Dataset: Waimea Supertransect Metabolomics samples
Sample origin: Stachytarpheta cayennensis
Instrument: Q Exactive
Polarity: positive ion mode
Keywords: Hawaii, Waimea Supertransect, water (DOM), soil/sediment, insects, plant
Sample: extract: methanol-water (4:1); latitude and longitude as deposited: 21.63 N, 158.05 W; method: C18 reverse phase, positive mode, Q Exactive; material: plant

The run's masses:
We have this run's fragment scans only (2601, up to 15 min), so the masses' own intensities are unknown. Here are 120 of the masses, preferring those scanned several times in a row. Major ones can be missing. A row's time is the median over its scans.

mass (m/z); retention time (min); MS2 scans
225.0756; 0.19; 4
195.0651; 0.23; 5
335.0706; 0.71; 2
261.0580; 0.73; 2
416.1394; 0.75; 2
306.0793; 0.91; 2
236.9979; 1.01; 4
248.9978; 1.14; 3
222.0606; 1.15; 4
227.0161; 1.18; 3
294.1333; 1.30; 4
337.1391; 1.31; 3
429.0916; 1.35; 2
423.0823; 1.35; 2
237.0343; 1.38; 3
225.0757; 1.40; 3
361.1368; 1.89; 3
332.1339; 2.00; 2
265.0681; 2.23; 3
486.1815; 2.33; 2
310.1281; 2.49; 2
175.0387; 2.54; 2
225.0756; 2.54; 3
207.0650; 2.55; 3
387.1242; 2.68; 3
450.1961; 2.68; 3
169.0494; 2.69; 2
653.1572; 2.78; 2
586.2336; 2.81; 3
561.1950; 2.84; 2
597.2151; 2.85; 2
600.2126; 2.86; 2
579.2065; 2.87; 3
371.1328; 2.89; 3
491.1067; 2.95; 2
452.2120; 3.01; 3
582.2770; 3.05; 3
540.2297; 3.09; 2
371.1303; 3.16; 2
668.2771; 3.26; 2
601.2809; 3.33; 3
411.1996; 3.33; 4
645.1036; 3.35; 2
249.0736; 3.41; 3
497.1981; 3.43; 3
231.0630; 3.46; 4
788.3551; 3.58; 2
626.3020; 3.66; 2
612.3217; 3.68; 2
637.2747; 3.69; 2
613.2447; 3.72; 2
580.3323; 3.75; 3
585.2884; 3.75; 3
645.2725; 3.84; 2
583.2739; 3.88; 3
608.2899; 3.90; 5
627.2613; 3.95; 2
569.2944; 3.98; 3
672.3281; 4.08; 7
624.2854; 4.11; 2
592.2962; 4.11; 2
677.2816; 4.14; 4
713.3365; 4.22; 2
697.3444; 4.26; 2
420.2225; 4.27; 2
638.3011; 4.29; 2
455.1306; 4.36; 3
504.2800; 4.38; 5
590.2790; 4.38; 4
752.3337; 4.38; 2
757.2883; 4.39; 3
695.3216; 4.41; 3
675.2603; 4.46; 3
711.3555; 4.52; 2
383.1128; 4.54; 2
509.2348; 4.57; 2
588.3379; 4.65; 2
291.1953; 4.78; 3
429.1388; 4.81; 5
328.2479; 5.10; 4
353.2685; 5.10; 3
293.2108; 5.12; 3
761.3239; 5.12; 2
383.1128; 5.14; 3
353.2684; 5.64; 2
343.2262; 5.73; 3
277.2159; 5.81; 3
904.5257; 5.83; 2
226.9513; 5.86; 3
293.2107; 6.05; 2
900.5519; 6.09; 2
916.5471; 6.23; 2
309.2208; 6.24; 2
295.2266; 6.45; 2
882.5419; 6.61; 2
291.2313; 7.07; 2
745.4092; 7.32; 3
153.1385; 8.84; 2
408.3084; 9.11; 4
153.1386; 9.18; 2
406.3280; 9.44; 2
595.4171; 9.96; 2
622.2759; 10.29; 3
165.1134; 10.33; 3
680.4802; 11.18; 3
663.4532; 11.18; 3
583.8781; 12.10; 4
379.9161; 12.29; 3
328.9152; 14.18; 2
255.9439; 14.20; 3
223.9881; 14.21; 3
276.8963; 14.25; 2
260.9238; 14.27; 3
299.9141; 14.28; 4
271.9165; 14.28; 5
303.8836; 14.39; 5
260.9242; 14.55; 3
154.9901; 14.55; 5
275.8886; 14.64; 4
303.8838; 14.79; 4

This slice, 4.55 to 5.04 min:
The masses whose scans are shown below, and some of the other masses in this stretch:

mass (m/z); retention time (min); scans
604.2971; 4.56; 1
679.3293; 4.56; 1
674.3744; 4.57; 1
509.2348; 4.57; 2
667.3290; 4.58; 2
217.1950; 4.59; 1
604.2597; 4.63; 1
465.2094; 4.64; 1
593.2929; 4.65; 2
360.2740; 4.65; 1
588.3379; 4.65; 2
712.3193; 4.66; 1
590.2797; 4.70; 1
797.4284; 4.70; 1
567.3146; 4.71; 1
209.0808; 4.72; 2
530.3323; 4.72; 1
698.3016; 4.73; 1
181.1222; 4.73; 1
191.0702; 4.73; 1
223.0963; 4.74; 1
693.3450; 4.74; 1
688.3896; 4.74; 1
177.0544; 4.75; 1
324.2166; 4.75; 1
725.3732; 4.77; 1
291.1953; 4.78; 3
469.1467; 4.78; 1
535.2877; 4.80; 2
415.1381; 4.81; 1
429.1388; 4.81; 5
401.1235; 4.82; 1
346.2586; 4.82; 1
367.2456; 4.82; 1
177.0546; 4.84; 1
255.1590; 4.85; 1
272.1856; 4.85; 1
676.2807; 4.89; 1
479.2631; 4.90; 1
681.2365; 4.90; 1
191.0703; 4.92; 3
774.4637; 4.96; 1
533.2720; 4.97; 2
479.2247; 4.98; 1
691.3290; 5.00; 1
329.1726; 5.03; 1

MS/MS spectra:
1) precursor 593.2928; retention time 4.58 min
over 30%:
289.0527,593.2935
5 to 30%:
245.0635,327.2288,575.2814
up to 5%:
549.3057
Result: Likely formula C29H46O11 ([M+Na]+, ion C29H46NaO11+). Likely class: Prenol lipids.
Fragment ions:
- 593.2935 C29H46NaO11+ precursor
- 549.3057 C28H46NaO9+ loss of CO2
- 289.0527 C9H14NaO9+
- 245.0635 C8H14NaO7+

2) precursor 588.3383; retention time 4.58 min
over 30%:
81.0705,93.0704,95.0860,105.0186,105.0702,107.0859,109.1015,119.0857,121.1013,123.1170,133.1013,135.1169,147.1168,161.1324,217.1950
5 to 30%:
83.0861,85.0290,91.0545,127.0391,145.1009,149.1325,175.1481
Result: Elutes with scan 1, and together they fit one molecule, C29H46O11, as [M+Na]+ there and [M+NH4]+ here. [M+NH4]+ of C29H46O11; a weak lead is C=C1C(OC2OC(CO)C(O)C(O)C2O)CC2C(C)(C)C(O)CCC2(C)C1CCC(C)=CCOC(=O)CC(=O)O or something close to it.
Fragment ions:
- 217.1950 C16H25+
- 175.1481 C13H19+
- 161.1324 C12H17+
- 149.1325 C11H17+
- 147.1168 C11H15+
- 145.1009 C11H13+
- 135.1169 C10H15+
- 133.1013 C10H13+
- 127.0391 C6H7O3+
- 123.1170 C9H15+
- 121.1013 C9H13+
- 119.0857 C9H11+
- 109.1015 C8H13+
- 107.0859 C8H11+
- 105.0702 C8H9+
- 105.0186 C3H5O4+
- 95.0860 C7H11+
- 93.0704 C7H9+
- 91.0545 C7H7+
- 85.0290 C4H5O2+
- 83.0861 C6H11+
- 81.0705 C6H9+
Possible structures for C29H46O11 [M+NH4]+ (probability):
- C=C1C(OC2OC(CO)C(O)C(O)C2O)CC2C(C)(C)C(O)CCC2(C)C1CCC(C)=CCOC(=O)CC(=O)O (11%)
- other (89%)

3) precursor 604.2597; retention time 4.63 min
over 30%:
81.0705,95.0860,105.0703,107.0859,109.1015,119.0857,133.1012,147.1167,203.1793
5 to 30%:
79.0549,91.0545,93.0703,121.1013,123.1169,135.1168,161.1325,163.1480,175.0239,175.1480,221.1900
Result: Likely formula C27H38O14 ([M+NH4]+, ion C27H42NO14+).
Fragment ions:
- 221.1900 C15H25O+
- 203.1793 C15H23+
- 175.1480 C13H19+
- 175.0239 C6H7O6+
- 163.1480 C12H19+
- 161.1325 C12H17+
- 147.1167 C11H15+
- 135.1168 C10H15+
- 133.1012 C10H13+
- 123.1169 C9H15+
- 121.1013 C9H13+
- 119.0857 C9H11+
- 109.1015 C8H13+
- 107.0859 C8H11+
- 105.0703 C8H9+
- 95.0860 C7H11+
- 93.0703 C7H9+
- 91.0545 C7H7+
- 81.0705 C6H9+
- 79.0549 C6H7+

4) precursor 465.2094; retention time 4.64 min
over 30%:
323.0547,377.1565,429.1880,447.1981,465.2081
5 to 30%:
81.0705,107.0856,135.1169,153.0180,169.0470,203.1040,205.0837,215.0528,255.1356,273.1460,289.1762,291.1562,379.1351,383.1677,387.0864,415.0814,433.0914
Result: Likely formula C22H34O9 ([M+Na]+, ion C22H34NaO9+).
Fragment ions:
- 465.2081 C22H34NaO9+ precursor
- 447.1981 C22H32NaO8+ loss of H2O
- 383.1677 C17H28NaO8+ loss of C5H6O
- 377.1565 C18H26NaO7+ loss of C4H8O2
- 291.1562 C15H24NaO4+
- 273.1460 C15H22NaO3+
- 255.1356 C15H20NaO2+
- 215.0528 C7H12NaO6+
- 205.0837 C10H14NaO3+
- 203.1040 C11H16NaO2+
- 169.0470 C6H10NaO4+
- 153.0180 C7H5O4+
- 135.1169 C10H15+
- 107.0856 C8H11+
- 81.0705 C6H9+

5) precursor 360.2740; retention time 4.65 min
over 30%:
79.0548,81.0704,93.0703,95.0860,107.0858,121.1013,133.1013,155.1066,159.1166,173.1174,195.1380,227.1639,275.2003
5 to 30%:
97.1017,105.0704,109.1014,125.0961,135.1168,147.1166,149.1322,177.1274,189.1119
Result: The ion is C19H38NO5+.
Fragment ions:
- 275.2003 C18H27O2+
- 227.1639 C13H23O3+
- 195.1380 C12H19O2+
- 189.1119 C9H17O4+
- 177.1274 C12H17O+
- 173.1174 C9H17O3+
- 159.1166 C12H15+
- 155.1066 C9H15O2+
- 149.1322 C11H17+
- 147.1166 C11H15+
- 135.1168 C10H15+
- 133.1013 C10H13+
- 125.0961 C8H13O+
- 121.1013 C9H13+
- 109.1014 C8H13+
- 107.0858 C8H11+
- 105.0704 C8H9+
- 97.1017 C7H13+
- 95.0860 C7H11+
- 93.0703 C7H9+
- 81.0704 C6H9+
- 79.0548 C6H7+

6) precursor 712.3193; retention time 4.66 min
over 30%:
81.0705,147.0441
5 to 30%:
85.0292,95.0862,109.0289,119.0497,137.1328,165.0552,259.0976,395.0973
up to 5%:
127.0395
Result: Likely formula C34H46O15 ([M+NH4]+, ion C34H50NO15+).
Fragment ions:
- 395.0973 C18H19O10+
- 259.0976 C15H15O4+
- 165.0552 C9H9O3+
- 147.0441 C9H7O2+
- 137.1328 C10H17+
- 127.0395 C6H7O3+
- 119.0497 C8H7O+
- 109.0289 C6H5O2+
- 95.0862 C7H11+
- 85.0292 C4H5O2+
- 81.0705 C6H9+

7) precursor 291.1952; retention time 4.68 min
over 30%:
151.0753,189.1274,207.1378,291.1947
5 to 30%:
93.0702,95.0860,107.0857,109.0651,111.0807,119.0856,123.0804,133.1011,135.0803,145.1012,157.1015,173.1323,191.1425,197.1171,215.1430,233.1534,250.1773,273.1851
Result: The ion is C18H27O3+.
Fragment ions:
- 291.1947 C18H27O3+ precursor
- 273.1851 C18H25O2+ loss of H2O
- 233.1534 C15H21O2+ loss of C3H6O
- 215.1430 C15H19O+ loss of C3H8O2
- 207.1378 C13H19O2+ loss of C5H8O
- 197.1171 C11H17O3+ loss of C7H10
- 191.1425 C13H19O+
- 189.1274 C13H17O+
- 173.1323 C13H17+
- 157.1015 C12H13+
- 151.0753 C9H11O2+
- 145.1012 C11H13+
- 135.0803 C9H11O+
- 133.1011 C10H13+
- 123.0804 C8H11O+
- 119.0856 C9H11+
- 111.0807 C7H11O+
- 109.0651 C7H9O+
- 107.0857 C8H11+
- 95.0860 C7H11+
- 93.0702 C7H9+

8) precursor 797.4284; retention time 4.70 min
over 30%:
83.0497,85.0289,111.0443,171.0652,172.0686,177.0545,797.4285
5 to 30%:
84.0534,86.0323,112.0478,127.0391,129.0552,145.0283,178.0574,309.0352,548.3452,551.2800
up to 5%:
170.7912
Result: Fragments with one fitting formula: 171.0652 C8H11O4+, 129.0552 C6H9O3+, 127.0391 C6H7O3+, 111.0443 C6H7O2+, 85.0289 C4H5O2+, 83.0497 C5H7O+.

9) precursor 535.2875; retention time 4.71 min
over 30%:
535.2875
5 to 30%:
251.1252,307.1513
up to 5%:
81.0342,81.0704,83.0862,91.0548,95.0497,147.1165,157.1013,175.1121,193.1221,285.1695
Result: Likely formula C27H44O9 ([M+Na]+, ion C27H44NaO9+).
Fragment ions:
- 535.2875 C27H44NaO9+ precursor
- 307.1513 C15H24NaO5+
- 285.1695 C15H25O5+
- 251.1252 C12H20NaO4+
- 193.1221 C12H17O2+
- 175.1121 C12H15O+
- 157.1013 C12H13+
- 147.1165 C11H15+
- 95.0497 C6H7O+
- 91.0548 C7H7+
- 83.0862 C6H11+
- 81.0704 C6H9+
- 81.0342 C5H5O+

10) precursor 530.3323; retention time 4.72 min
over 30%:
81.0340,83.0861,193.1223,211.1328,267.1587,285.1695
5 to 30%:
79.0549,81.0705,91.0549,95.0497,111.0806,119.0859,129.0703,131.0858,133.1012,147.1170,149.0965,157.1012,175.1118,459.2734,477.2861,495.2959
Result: Appears at about the same time as scan 9, and together they fit one molecule, C27H44O9, as [M+Na]+ there and [M+NH4]+ here. The ion is then C27H48NO9+.
Fragment ions:
- 495.2959 C27H43O8+ loss of H2O + NH3
- 477.2861 C27H41O7+ loss of 2 H2O + NH3
- 459.2734 C27H39O6+
- 285.1695 C15H25O5+
- 267.1587 C15H23O4+
- 211.1328 C12H19O3+
- 193.1223 C12H17O2+
- 175.1118 C12H15O+
- 157.1012 C12H13+
- 149.0965 C10H13O+
- 147.1170 C11H15+
- 133.1012 C10H13+
- 131.0858 C10H11+
- 129.0703 C10H9+
- 119.0859 C9H11+
- 111.0806 C7H11O+
- 95.0497 C6H7O+
- 91.0549 C7H7+
- 83.0861 C6H11+
- 81.0705 C6H9+
- 81.0340 C5H5O+
- 79.0549 C6H7+

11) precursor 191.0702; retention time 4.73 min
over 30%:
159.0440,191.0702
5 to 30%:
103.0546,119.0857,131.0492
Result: The ion is C11H11O3+.
Fragment ions:
- 191.0702 C11H11O3+ precursor
- 159.0440 C10H7O2+ loss of CH4O
- 131.0492 C9H7O+ loss of C2H4O2
- 119.0857 C9H11+ loss of C2O3
- 103.0546 C8H7+ loss of C3H4O3

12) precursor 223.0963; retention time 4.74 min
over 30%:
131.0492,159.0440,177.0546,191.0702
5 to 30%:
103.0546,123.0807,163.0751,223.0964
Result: Likely formula C12H14O4 ([M+H]+, ion C12H15O4+).
Fragment ions:
- 223.0964 C12H15O4+ precursor
- 191.0702 C11H11O3+ loss of CH4O
- 177.0546 C10H9O3+ loss of C2H6O
- 163.0751 C10H11O2+ loss of C2H4O2
- 159.0440 C10H7O2+
- 131.0492 C9H7O+ loss of C3H8O3
- 123.0807 C8H11O+
- 103.0546 C8H7+
Possible structures for C12H14O4 [M+H]+ (probability):
- dimethyl 2-benzylpropanedioate, COC(=O)C(Cc1ccccc1)C(=O)OC (6%)
- dimethyl 3,3a,6,6a-tetrahydropentalene-1,4-dicarboxylate, COC(=O)C1=CCC2C(C(=O)OC)=CCC12 (4%)
- other (90%)

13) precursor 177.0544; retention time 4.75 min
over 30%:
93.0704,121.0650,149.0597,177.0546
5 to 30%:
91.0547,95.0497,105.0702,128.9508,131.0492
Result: The ion is C10H9O3+. Likely class: Benzofurans.
Fragment ions:
- 177.0546 C10H9O3+ precursor
- 149.0597 C9H9O2+ loss of CO
- 131.0492 C9H7O+ loss of CH2O2
- 121.0650 C8H9O+ loss of C2O2
- 105.0702 C8H9+ loss of C2O3
- 95.0497 C6H7O+ loss of C4H2O2
- 93.0704 C7H9+ loss of C3O3
- 91.0547 C7H7+ loss of C3H2O3

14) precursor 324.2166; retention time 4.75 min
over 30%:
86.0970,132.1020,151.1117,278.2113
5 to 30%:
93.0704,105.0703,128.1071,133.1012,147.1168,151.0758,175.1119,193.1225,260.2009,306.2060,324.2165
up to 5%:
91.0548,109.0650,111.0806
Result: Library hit: JA-L-Ile; C18H29NO4; [M+H]+; CCC=CCC1C(=O)CCC1CC(=O)NC(C(=O)O)C(C)CC. Isomers are not excluded. Belongs to Organic acids and derivatives > Carboxylic acids and derivatives.
Fragment ions:
- 324.2165 C18H30NO4+ precursor
- 306.2060 C18H28NO3+ loss of H2O
- 278.2113 C17H28NO2+ loss of CH2O2
- 260.2009 C17H26NO+ loss of CH2O2 + H2O
- 193.1225 C12H17O2+
- 175.1119 C12H15O+
- 151.1117 C10H15O+
- 151.0758 C9H11O2+
- 147.1168 C11H15+
- 133.1012 C10H13+
- 132.1020 C6H14NO2+
- 128.1071 C7H14NO+
- 109.0650 C7H9O+
- 105.0703 C8H9+
- 93.0704 C7H9+
- 91.0548 C7H7+
- 86.0970 C5H12N+

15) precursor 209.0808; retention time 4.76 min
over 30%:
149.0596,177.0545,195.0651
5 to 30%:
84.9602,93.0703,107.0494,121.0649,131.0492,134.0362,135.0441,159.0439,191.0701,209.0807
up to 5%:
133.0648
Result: The ion is C11H13O4+.
Fragment ions:
- 209.0807 C11H13O4+ precursor
- 195.0651 C10H11O4+ loss of CH2
- 191.0701 C11H11O3+ loss of H2O
- 177.0545 C10H9O3+ loss of CH4O
- 159.0439 C10H7O2+
- 149.0596 C9H9O2+ loss of C2H4O2
- 135.0441 C8H7O2+ loss of C3H6O2
- 133.0648 C9H9O+ loss of C2H4O3
- 131.0492 C9H7O+ loss of C2H6O3
- 121.0649 C8H9O+ loss of C3H4O3
- 107.0494 C7H7O+
- 93.0703 C7H9+

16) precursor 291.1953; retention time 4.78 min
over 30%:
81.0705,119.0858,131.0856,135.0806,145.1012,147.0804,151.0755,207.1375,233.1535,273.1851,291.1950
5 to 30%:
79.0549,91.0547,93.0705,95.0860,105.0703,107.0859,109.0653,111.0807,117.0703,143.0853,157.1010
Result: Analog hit: Dihydroartemisinin | CC1CCC2C(C)C(O)OC3OC4(C)CCC1C32OO4 | [M+H-2H2O]+ | delta +42.0470 | +C3H6. That gives C18H27O3+. Treat the relationship as a lead only.
Fragment ions:
- 291.1950 C18H27O3+ precursor
- 273.1851 C18H25O2+ loss of H2O
- 233.1535 C15H21O2+ loss of C3H6O
- 157.1010 C12H13+
- 151.0755 C9H11O2+
- 147.0804 C10H11O+
- 145.1012 C11H13+
- 143.0853 C11H11+
- 135.0806 C9H11O+
- 131.0856 C10H11+
- 119.0858 C9H11+
- 117.0703 C9H9+
- 109.0653 C7H9O+
- 107.0859 C8H11+
- 105.0703 C8H9+
- 95.0860 C7H11+
- 93.0705 C7H9+
- 91.0547 C7H7+
- 81.0705 C6H9+
- 79.0549 C6H7+

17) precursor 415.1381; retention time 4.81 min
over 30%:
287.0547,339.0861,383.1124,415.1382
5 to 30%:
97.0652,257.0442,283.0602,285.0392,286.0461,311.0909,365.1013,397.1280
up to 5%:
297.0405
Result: The ion is C22H23O8+.
Fragment ions:
- 415.1382 C22H23O8+ precursor
- 397.1280 C22H21O7+ loss of H2O
- 383.1124 C21H19O7+ loss of CH4O
- 365.1013 C21H17O6+
- 339.0861 C19H15O6+ loss of C3H8O2
- 311.0909 C18H15O5+
- 297.0405 C16H9O6+
- 287.0547 C15H11O6+
- 285.0392 C15H9O6+
- 283.0602 C16H11O5+
- 257.0442 C14H9O5+
- 97.0652 C6H9O+

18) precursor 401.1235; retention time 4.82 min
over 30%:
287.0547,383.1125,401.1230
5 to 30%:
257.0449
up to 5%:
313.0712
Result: Likely formula C21H20O8 ([M+H]+, ion C21H21O8+).
Fragment ions:
- 401.1230 C21H21O8+ precursor
- 383.1125 C21H19O7+ loss of H2O
- 313.0712 C17H13O6+ loss of C4H8O2
- 287.0547 C15H11O6+
- 257.0449 C14H9O5+

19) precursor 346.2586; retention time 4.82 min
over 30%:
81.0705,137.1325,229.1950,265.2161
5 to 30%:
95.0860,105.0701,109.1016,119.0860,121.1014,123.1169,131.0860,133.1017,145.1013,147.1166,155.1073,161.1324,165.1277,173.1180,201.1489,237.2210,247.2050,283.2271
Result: Likely formula C18H32O5 ([M+NH4]+, ion C18H36NO5+).
Fragment ions:
- 283.2271 C17H31O3+ loss of CH5NO2
- 265.2161 C17H29O2+
- 247.2050 C17H27O+
- 237.2210 C16H29O+
- 229.1950 C17H25+
- 201.1489 C11H21O3+
- 173.1180 C9H17O3+
- 165.1277 C11H17O+
- 161.1324 C12H17+
- 155.1073 C9H15O2+
- 147.1166 C11H15+
- 145.1013 C11H13+
- 137.1325 C10H17+
- 133.1017 C10H13+
- 131.0860 C10H11+
- 123.1169 C9H15+
- 121.1014 C9H13+
- 119.0860 C9H11+
- 109.1016 C8H13+
- 105.0701 C8H9+
- 95.0860 C7H11+
- 81.0705 C6H9+
Possible structures for C18H32O5 [M+NH4]+ (probability):
- O=C(O)CCCCCCCCCCCCCCCC(=O)C(=O)O (in silico) (14%)
- other (86%)

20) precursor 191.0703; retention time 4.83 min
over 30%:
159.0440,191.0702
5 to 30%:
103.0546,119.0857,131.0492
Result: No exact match. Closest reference: Sinapyl alcohol, COc1cc(C=CCO)cc(OC)c1O ([M+H-H2O]+ 193.0859), shifted by -2.0157 (-H2). Ion formula C11H11O3+. The link is tentative.
Fragment ions:
- 191.0702 C11H11O3+ precursor
- 159.0440 C10H7O2+ loss of CH4O
- 131.0492 C9H7O+ loss of C2H4O2
- 119.0857 C9H11+ loss of C2O3
- 103.0546 C8H7+ loss of C3H4O3

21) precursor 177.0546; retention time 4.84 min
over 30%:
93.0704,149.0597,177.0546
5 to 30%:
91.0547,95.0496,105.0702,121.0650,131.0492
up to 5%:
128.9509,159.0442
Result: The ion is C10H9O3+. Likely class: Benzofurans.
Fragment ions:
- 177.0546 C10H9O3+ precursor
- 159.0442 C10H7O2+ loss of H2O
- 149.0597 C9H9O2+ loss of CO
- 131.0492 C9H7O+ loss of CH2O2
- 121.0650 C8H9O+ loss of C2O2
- 105.0702 C8H9+ loss of C2O3
- 95.0496 C6H7O+ loss of C4H2O2
- 93.0704 C7H9+ loss of C3O3
- 91.0547 C7H7+ loss of C3H2O3

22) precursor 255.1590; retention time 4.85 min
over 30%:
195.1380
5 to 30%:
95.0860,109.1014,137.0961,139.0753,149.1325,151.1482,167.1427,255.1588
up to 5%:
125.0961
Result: The ion is C14H23O4+.
Fragment ions:
- 255.1588 C14H23O4+ precursor
- 195.1380 C12H19O2+ loss of C2H4O2
- 167.1427 C11H19O+ loss of C3H4O3
- 151.1482 C11H19+
- 149.1325 C11H17+
- 139.0753 C8H11O2+
- 137.0961 C9H13O+
- 125.0961 C8H13O+
- 109.1014 C8H13+
- 95.0860 C7H11+

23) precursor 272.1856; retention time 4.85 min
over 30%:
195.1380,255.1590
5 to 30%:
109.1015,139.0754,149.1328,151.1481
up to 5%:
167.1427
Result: The ion is C14H26NO4+.
Fragment ions:
- 255.1590 C14H23O4+ loss of NH3
- 195.1380 C12H19O2+ loss of C2H7NO2
- 167.1427 C11H19O+
- 151.1481 C11H19+
- 149.1328 C11H17+
- 139.0754 C8H11O2+
- 109.1015 C8H13+

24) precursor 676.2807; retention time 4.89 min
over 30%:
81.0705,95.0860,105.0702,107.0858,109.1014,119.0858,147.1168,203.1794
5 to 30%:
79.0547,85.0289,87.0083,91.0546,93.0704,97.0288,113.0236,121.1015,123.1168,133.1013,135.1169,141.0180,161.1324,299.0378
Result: Likely formula C30H42O16 ([M+NH4]+, ion C30H46NO16+).
Fragment ions:
- 203.1794 C15H23+
- 161.1324 C12H17+
- 147.1168 C11H15+
- 141.0180 C6H5O4+
- 135.1169 C10H15+
- 133.1013 C10H13+
- 123.1168 C9H15+
- 121.1015 C9H13+
- 119.0858 C9H11+
- 113.0236 C5H5O3+
- 109.1014 C8H13+
- 107.0858 C8H11+
- 105.0702 C8H9+
- 97.0288 C5H5O2+
- 95.0860 C7H11+
- 93.0704 C7H9+
- 91.0546 C7H7+
- 87.0083 C3H3O3+
- 85.0289 C4H5O2+
- 81.0705 C6H9+
- 79.0547 C6H7+

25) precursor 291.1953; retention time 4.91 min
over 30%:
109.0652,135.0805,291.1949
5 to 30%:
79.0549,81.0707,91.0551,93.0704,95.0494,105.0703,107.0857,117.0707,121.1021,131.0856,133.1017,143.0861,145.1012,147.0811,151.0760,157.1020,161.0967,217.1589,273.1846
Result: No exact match. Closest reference: nandrolone, CC12CCC3C4=C(CCC3C1CCC2O)CC(=O)CC4 ([M+H]+ 275.2006), shifted by +15.9949 (+O). Ion C18H27O3+, neutral C18H26O3. The scaffold is a hypothesis.
Fragment ions:
- 291.1949 C18H27O3+ precursor
- 273.1846 C18H25O2+ loss of H2O
- 161.0967 C11H13O+
- 157.1020 C12H13+
- 151.0760 C9H11O2+
- 147.0811 C10H11O+
- 145.1012 C11H13+
- 143.0861 C11H11+
- 135.0805 C9H11O+
- 133.1017 C10H13+
- 131.0856 C10H11+
- 121.1021 C9H13+
- 117.0707 C9H9+
- 109.0652 C7H9O+
- 107.0857 C8H11+
- 105.0703 C8H9+
- 95.0494 C6H7O+
- 93.0704 C7H9+
- 91.0551 C7H7+
- 81.0707 C6H9+
- 79.0549 C6H7+

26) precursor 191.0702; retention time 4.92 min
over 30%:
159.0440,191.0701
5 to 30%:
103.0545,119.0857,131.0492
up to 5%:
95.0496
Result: Level 3: related to the [M+H-H2O]+ ion of Sinapyl alcohol, COc1cc(C=CCO)cc(OC)c1O, with -H2 (-2.0157 Da). That gives C11H11O3+. The scaffold is a hypothesis.
Fragment ions:
- 191.0701 C11H11O3+ precursor
- 159.0440 C10H7O2+ loss of CH4O
- 131.0492 C9H7O+ loss of C2H4O2
- 119.0857 C9H11+ loss of C2O3
- 103.0545 C8H7+ loss of C3H4O3
- 95.0496 C6H7O+ loss of C5H4O2

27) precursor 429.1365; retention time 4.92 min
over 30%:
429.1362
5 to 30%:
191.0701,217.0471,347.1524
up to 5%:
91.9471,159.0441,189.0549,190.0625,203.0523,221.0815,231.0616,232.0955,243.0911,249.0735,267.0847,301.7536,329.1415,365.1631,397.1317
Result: Likely formula C17H26O11 ([M+Na]+, ion C17H26NaO11+). Likely class: Prenol lipids. This ion alone may not settle the call.
Fragment ions:
- 429.1362 C17H26NaO11+ precursor
- 267.0847 C11H16NaO6+
- 249.0735 C11H14NaO5+
- 221.0815 C12H13O4+
- 217.0471 C10H10NaO4+
- 203.0523 C6H12NaO6+
- 191.0701 C11H11O3+
- 190.0625 C11H10O3+•
- 189.0549 C11H9O3+
- 159.0441 C10H7O2+

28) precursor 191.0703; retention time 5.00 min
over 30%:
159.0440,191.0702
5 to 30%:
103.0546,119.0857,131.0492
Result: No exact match. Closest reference: Sinapyl alcohol, COc1cc(C=CCO)cc(OC)c1O ([M+H-H2O]+ 193.0859), shifted by -2.0157 (-H2). That gives C11H11O3+. Treat the relationship as a lead only.
Fragment ions:
- 191.0702 C11H11O3+ precursor
- 159.0440 C10H7O2+ loss of CH4O
- 131.0492 C9H7O+ loss of C2H4O2
- 119.0857 C9H11+ loss of C2O3
- 103.0546 C8H7+ loss of C3H4O3

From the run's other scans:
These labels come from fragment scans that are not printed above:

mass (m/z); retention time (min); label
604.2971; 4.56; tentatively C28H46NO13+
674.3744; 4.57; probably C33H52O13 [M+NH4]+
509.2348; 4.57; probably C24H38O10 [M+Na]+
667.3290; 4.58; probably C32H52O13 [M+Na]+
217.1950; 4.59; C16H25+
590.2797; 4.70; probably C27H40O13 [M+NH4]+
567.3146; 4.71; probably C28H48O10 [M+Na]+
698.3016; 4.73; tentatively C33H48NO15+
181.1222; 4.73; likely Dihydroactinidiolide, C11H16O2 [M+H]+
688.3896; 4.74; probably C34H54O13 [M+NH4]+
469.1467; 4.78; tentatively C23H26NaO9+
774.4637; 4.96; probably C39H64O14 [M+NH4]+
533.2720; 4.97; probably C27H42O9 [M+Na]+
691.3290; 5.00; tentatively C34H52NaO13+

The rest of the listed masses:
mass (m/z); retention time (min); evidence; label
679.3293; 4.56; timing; probably [M+Na]+ of the molecule that gives 674.3744 (C33H52O13)
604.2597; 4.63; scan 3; probably C27H38O14 [M+NH4]+
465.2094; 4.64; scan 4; probably C22H34O9 [M+Na]+
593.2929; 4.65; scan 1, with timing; probably [M+Na]+ of the molecule that gives 588.3379 (C29H46O11)
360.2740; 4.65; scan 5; C19H38NO5+
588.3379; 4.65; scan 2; tentatively C=C1C(OC2OC(CO)C(O)C(O)C2O)CC2C(C)(C)C(O)CCC2(C)C1CCC(C)=CCOC(=O)CC(=O)O or an isomer, C29H46O11 [M+NH4]+
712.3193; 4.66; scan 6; probably C34H46O15 [M+NH4]+
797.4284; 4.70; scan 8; not assigned
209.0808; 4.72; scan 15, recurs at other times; C11H13O4+ (perhaps background, or a peak's tail)
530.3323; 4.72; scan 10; probably C27H44O9 [M+NH4]+
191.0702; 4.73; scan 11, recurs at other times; C11H11O3+ (perhaps background, or a peak's tail)
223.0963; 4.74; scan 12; probably C12H14O4 [M+H]+
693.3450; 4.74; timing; probably [M+Na]+ of the molecule that gives 688.3896 (C34H54O13)
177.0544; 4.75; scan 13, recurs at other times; C10H9O3+ (perhaps background, or a peak's tail)
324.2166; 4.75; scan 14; putatively JA-L-Ile or an isomer, C18H29NO4 [M+H]+
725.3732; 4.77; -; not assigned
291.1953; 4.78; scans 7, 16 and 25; probably C18H26O3 [M+H]+
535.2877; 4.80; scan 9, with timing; probably [M+Na]+ of the molecule that gives 530.3323 (C27H44O9)
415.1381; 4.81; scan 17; C22H23O8+
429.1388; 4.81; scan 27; probably C17H26O11 [M+Na]+
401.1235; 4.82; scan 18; probably C21H20O8 [M+H]+
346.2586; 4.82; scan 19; probably C18H32O5 [M+NH4]+
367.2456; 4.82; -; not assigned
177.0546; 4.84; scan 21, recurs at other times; C10H9O3+ (perhaps background, or a peak's tail)
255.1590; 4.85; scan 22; C14H23O4+
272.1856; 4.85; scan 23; C14H26NO4+
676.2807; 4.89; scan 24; probably C30H42O16 [M+NH4]+
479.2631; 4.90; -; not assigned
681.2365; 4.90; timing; probably [M+Na]+ of the molecule that gives 676.2807 (C30H42O16)
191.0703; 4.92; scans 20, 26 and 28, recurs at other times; C11H11O3+ (perhaps background, or a peak's tail)
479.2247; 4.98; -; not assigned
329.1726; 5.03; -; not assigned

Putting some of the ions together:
- At 4.57 min, 2 masses probably come from one molecule, C33H52O13: 674.3744 [M+NH4]+ and 679.3293 [M+Na]+.
- At 4.65 min, 2 masses probably come from one molecule, tentatively C=C1C(OC2OC(CO)C(O)C(O)C2O)CC2C(C)(C)C(O)CCC2(C)C1CCC(C)=CCOC(=O)CC(=O)O or an isomer (C29H46O11): 588.3379 [M+NH4]+ and 593.2929 [M+Na]+.
- At 4.72 min, 2 masses probably come from one molecule, C27H44O9: 530.3323 [M+NH4]+ and 535.2877 [M+Na]+.
- At 4.74 min, 2 masses probably come from one molecule, C34H54O13: 688.3896 [M+NH4]+ and 693.3450 [M+Na]+.
- At 4.89 min, 2 masses probably come from one molecule, C30H42O16: 676.2807 [M+NH4]+ and 681.2365 [M+Na]+.